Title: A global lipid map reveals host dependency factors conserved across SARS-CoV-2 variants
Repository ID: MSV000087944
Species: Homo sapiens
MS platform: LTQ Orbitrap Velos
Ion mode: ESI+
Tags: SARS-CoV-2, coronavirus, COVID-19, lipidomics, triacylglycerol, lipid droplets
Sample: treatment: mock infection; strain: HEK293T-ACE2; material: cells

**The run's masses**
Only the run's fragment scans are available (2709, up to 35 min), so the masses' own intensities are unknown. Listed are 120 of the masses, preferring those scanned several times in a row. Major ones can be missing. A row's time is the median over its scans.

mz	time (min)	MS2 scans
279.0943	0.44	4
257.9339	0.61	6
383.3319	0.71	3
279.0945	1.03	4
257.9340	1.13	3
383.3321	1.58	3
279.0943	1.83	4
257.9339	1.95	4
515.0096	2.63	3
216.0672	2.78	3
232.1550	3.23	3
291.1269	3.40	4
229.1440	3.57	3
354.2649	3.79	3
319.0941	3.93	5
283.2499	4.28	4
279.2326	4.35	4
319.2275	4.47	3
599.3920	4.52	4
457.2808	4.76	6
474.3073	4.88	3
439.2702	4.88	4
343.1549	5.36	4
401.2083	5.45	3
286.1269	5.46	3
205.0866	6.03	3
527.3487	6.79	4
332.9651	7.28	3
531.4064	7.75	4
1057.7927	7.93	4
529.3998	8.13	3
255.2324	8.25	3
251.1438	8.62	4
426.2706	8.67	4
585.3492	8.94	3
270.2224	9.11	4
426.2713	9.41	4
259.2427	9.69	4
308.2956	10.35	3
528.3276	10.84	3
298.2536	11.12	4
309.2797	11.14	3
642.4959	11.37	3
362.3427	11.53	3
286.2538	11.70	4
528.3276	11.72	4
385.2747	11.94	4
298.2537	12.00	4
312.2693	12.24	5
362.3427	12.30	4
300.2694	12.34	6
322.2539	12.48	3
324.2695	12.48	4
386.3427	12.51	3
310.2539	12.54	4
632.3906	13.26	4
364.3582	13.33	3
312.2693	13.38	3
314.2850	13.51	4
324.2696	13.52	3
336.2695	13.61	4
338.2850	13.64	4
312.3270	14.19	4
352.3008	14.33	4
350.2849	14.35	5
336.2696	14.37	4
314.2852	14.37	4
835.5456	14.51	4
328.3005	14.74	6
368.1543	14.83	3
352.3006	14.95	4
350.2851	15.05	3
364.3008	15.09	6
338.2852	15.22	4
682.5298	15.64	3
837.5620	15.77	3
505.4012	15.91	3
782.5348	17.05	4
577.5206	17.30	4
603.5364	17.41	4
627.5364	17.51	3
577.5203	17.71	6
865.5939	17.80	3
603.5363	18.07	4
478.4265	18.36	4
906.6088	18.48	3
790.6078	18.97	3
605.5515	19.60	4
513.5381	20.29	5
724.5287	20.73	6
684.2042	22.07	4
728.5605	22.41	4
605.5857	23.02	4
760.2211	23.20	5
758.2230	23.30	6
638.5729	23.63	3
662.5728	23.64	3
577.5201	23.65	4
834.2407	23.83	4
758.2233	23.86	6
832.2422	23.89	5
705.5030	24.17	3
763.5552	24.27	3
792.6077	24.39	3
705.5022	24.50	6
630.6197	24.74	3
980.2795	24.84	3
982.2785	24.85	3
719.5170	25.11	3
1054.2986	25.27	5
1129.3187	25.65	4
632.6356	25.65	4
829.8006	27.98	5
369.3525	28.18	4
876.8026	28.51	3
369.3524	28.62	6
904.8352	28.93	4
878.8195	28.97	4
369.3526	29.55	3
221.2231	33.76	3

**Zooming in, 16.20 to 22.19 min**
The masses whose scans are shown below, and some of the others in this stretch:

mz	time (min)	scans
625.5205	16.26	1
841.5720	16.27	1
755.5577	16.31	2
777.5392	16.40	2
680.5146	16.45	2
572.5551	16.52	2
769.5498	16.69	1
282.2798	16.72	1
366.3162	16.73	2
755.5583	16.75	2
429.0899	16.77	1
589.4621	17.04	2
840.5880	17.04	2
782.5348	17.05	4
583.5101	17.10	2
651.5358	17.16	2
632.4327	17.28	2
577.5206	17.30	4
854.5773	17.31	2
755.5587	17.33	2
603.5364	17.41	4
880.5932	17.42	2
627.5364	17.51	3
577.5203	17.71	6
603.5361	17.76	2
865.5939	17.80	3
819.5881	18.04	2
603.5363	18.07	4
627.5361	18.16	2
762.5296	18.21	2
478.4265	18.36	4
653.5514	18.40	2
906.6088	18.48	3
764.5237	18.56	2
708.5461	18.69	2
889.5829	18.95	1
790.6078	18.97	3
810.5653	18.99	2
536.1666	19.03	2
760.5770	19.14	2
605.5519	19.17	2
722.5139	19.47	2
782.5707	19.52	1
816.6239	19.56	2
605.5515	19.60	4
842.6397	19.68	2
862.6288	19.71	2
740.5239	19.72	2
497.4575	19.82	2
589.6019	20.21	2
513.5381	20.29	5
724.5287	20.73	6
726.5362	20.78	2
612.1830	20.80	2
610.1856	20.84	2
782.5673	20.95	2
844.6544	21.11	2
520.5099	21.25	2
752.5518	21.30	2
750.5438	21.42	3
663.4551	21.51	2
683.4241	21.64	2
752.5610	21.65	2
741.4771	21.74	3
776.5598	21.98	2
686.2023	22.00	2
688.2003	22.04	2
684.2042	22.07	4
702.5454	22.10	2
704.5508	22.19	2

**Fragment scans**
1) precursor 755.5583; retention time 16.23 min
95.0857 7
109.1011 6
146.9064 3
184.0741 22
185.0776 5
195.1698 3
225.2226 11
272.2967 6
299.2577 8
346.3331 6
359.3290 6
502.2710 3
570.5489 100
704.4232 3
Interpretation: Fragments with one fitting formula: 109.1011 C8H13+, 95.0857 C7H11+. Formula candidates: C45H75N2O7+, score 0.13. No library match.

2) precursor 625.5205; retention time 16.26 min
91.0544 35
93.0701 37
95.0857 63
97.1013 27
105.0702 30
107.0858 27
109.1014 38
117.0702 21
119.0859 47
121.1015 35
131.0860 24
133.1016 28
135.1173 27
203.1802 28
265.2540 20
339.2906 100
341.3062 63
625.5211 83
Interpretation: Ion formula probably C41H69O4+.
Fragment ions: 91.0544 C7H7+; 93.0701 C7H9+; 95.0857 C7H11+; 97.1013 C7H13+; 105.0702 C8H9+; 107.0858 C8H11+; 109.1014 C8H13+; 117.0702 C9H9+; 119.0859 C9H11+; 121.1015 C9H13+; 131.0860 C10H11+; 133.1016 C10H13+; 135.1173 C10H15+; 203.1802 C15H23+; 265.2540 C18H33O+; 339.2906 C21H39O3+; 341.3062 C21H41O3+; 625.5211 C41H69O4+ precursor

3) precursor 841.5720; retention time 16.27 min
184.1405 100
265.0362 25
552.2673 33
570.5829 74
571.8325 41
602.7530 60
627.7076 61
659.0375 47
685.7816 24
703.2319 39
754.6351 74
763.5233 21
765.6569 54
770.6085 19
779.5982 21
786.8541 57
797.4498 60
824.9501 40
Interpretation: Ion formula probably C45H82N2O10P+. Much of the strong signal is not assigned to this ion.

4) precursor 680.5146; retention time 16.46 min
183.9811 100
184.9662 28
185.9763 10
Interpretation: Ion formula probably C36H73NO8P+. The selected precursor is its M+2 isotope peak.

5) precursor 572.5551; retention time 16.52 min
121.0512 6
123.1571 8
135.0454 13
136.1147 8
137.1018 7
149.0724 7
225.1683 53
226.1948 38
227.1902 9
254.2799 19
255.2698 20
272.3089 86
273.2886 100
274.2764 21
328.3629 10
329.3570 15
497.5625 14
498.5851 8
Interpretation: Fragments with one fitting formula: 121.0512 C5H5N4+. Formula: undetermined. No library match.

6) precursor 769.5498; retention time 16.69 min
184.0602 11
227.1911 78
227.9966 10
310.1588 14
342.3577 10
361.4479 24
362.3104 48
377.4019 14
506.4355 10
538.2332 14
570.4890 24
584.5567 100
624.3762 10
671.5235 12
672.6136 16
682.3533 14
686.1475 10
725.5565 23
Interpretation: Ion formula probably C42H78N2O8P+. This scan alone may not settle the call.
Fragment ions: 184.0602 C8H10NO4+; 506.4355 C28H61NO4P+; 570.4890 C37H64NO3+ loss of C5H14NO5P

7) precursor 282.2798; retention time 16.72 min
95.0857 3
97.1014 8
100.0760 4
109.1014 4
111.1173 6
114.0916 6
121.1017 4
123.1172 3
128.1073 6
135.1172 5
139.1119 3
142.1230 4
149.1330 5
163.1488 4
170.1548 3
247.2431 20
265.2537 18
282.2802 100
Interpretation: A weak lead: FA 18:1 amide, C18H35NO, [M+H]+.
Fragment ions: 95.0857 C7H11+ loss of C11H25NO; 97.1014 C7H13+ loss of C11H23NO; 100.0760 C5H10NO+ loss of C13H26; 109.1014 C8H13+ loss of C10H23NO; 111.1173 C8H15+ loss of C10H21NO; 114.0916 C6H12NO+ loss of C12H24; 121.1017 C9H13+; 123.1172 C9H15+ loss of C9H21NO; 128.1073 C7H14NO+ loss of C11H22; 135.1172 C10H15+; 139.1119 C9H15O+ loss of C9H21N; 142.1230 C8H16NO+ loss of C10H20; 149.1330 C11H17+; 170.1548 C10H20NO+ loss of C8H16; 247.2431 C18H31+ loss of H2O + NH3; 265.2537 C18H33O+ loss of NH3; 282.2802 C18H36NO+ precursor

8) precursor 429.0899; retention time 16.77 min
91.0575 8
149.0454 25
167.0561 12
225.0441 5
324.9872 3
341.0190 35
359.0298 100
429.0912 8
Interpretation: Reads as siloxane background ion.

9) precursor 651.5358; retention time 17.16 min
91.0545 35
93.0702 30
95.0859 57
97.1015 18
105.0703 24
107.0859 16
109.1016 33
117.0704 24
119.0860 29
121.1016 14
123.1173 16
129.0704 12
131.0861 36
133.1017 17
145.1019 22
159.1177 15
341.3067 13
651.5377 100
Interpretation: The ion is C43H71O4+.
Fragment ions: 91.0545 C7H7+; 93.0702 C7H9+; 95.0859 C7H11+; 97.1015 C7H13+; 105.0703 C8H9+; 107.0859 C8H11+; 109.1016 C8H13+; 117.0704 C9H9+; 119.0860 C9H11+; 121.1016 C9H13+; 123.1173 C9H15+; 129.0704 C10H9+; 131.0861 C10H11+; 133.1017 C10H13+; 145.1019 C11H13+; 159.1177 C12H15+; 341.3067 C21H41O3+; 651.5377 C43H71O4+ precursor

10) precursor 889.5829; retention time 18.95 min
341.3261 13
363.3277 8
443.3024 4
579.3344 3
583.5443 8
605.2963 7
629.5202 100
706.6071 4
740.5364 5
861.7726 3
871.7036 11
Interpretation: Ion formula probably C47H86O13P+. This scan alone may not settle the call.

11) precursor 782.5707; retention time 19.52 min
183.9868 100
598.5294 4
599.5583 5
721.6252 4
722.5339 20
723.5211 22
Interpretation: Ion formula probably C44H81NO8P+. This scan alone may not settle the call.

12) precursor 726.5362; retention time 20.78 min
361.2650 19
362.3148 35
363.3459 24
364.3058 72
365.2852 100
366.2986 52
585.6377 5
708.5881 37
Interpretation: The ion is C41H75NO7P+. The selected precursor is its M+2 isotope peak.

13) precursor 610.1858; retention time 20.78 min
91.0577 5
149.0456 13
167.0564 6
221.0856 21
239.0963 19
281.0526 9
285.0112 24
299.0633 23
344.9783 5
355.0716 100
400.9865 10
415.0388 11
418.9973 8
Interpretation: Reads as siloxane background ion.

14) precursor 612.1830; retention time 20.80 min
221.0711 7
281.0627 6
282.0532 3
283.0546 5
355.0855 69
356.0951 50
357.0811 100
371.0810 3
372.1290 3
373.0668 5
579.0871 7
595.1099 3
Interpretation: Formula candidates: C29H30N3O12+, score 0.08. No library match.

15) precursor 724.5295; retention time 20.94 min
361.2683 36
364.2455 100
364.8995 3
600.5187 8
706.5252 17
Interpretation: Ion formula probably C41H75NO7P+.

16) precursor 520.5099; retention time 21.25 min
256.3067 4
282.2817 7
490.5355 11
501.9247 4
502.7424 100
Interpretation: The ion is C34H66NO2+. This scan alone may not settle the call. Much of the strong signal is not assigned to this ion.

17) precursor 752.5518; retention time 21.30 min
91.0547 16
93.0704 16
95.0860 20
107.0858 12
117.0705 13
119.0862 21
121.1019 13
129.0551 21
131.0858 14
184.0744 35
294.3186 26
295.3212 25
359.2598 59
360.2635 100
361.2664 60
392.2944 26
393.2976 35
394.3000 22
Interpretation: Fragments with one fitting formula: 131.0858 C10H11+, 129.0551 C6H9O3+, 121.1019 C9H13+, 119.0862 C9H11+, 117.0705 C9H9+, 107.0858 C8H11+, 95.0860 C7H11+, 93.0704 C7H9+, 91.0547 C7H7+. Possible markers: 91.0547 (benzyl or tropylium). Formula: undetermined. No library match.

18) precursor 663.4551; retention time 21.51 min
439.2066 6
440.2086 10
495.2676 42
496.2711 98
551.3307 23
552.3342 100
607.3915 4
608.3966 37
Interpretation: [M+H]+ of C42H63O4P, probably Tris(2,4-di-tert-butylphenyl)phosphate, CC(C)(C)c1ccc(OP(=O)(Oc2ccc(C(C)(C)C)cc2C(C)(C)C)Oc2ccc(C(C)(C)C)cc2C(C)(C)C)c(C(C)(C)C)c1.

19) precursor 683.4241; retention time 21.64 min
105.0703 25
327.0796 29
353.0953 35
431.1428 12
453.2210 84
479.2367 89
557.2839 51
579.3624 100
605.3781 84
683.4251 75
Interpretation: Mass differences fit C6H6 to 605.3781. Fragments with one fitting formula: 105.0703 C8H9+. Formula candidates: C34H59N4O10+, score 0.19. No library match.

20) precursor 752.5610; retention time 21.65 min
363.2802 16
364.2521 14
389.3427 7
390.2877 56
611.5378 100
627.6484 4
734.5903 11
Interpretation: Ion formula probably C43H79NO7P+. This scan alone may not settle the call.

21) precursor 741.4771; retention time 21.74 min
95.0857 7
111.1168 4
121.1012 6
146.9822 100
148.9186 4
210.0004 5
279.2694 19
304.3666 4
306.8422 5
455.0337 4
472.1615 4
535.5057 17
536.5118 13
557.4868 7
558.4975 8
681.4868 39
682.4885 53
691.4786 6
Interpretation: Fragments with one fitting formula: 121.1012 C9H13+, 95.0857 C7H11+. Formula: undetermined. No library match.

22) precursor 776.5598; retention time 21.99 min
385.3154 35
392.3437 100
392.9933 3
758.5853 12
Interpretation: The ion is C45H79NO7P+. This scan alone may not settle the call.

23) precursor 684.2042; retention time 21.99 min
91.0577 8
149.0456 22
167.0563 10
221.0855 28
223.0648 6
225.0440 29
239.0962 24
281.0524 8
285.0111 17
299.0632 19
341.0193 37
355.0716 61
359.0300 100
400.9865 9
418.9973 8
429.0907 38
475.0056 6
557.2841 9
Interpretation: Reads as siloxane background ion.

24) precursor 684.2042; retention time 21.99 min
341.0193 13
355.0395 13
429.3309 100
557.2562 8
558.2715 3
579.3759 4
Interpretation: Reads as siloxane background ion. This scan alone may not settle the call.

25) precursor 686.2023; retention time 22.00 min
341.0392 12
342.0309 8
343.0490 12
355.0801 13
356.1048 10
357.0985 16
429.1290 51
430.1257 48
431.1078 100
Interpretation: Reads as siloxane background ion. This scan alone may not settle the call.

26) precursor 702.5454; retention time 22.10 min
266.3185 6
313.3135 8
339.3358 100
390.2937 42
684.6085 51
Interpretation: Ion formula probably C39H77NO7P+. This scan alone may not settle the call. Much of the strong signal is not assigned to this ion.

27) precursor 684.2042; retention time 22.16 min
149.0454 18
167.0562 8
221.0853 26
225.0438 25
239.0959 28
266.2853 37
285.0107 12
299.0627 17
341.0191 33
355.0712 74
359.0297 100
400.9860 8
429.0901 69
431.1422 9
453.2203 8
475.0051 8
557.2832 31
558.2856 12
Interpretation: Reads as siloxane background ion.

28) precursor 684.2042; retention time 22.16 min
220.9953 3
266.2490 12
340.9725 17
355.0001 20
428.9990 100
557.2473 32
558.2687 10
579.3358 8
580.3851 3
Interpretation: Reads as siloxane background ion. This scan alone may not settle the call.

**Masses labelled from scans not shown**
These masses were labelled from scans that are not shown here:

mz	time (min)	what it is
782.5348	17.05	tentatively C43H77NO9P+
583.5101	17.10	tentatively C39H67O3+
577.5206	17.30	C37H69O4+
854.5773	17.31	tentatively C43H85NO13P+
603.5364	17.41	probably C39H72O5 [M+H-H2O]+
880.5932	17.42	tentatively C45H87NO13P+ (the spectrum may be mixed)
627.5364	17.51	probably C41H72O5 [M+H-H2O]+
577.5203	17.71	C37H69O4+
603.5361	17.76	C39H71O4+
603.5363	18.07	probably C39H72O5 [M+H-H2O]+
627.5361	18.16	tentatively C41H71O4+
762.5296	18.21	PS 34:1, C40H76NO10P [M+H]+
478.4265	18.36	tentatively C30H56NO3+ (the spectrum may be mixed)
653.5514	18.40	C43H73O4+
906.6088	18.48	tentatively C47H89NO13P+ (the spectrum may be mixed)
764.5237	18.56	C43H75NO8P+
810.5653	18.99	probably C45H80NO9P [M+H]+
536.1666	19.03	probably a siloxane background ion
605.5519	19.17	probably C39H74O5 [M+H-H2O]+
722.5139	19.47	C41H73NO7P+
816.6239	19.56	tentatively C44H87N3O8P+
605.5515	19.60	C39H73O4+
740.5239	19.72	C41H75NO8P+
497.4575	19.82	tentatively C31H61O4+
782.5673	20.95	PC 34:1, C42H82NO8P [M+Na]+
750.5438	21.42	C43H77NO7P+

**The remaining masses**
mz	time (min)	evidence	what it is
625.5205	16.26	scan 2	tentatively C41H69O4+
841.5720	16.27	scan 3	tentatively C45H82N2O10P+ (the spectrum may be mixed)
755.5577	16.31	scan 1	unlabelled
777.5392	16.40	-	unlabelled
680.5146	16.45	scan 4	perhaps an isotope peak of C36H73NO8P+
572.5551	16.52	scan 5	unlabelled
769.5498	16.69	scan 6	tentatively C42H78N2O8P+
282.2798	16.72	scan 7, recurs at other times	tentatively FA 18:1 amide, C18H35NO [M+H]+, usually a lab contaminant (perhaps background, or a peak's tail)
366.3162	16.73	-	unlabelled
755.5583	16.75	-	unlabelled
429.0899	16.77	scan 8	probably a siloxane background ion
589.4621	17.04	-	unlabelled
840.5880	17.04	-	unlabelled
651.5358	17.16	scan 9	C43H71O4+
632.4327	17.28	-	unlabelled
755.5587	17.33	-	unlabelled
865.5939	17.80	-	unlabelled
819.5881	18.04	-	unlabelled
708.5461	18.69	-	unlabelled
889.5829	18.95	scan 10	tentatively C47H86O13P+
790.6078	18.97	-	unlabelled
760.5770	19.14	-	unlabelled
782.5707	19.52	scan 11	tentatively C44H81NO8P+
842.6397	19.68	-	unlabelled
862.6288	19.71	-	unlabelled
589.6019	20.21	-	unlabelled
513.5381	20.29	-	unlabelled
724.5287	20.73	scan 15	tentatively C41H75NO7P+
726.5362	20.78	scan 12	perhaps an isotope peak of C41H75NO7P+
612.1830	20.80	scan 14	unlabelled
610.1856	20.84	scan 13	probably a siloxane background ion
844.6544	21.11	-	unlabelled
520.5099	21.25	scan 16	probably C34H66NO2+ (the spectrum may be mixed)
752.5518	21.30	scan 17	unlabelled
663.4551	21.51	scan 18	likely Tris(2,4-di-tert-butylphenyl)phosphate, C42H63O4P [M+H]+, usually a lab contaminant
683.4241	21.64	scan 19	unlabelled
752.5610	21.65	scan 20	tentatively C43H79NO7P+
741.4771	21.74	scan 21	unlabelled
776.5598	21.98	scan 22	probably C45H79NO7P+
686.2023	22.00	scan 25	probably a siloxane background ion
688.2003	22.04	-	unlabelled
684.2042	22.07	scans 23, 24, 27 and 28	probably a siloxane background ion
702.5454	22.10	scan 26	tentatively C39H77NO7P+ (the spectrum may be mixed)
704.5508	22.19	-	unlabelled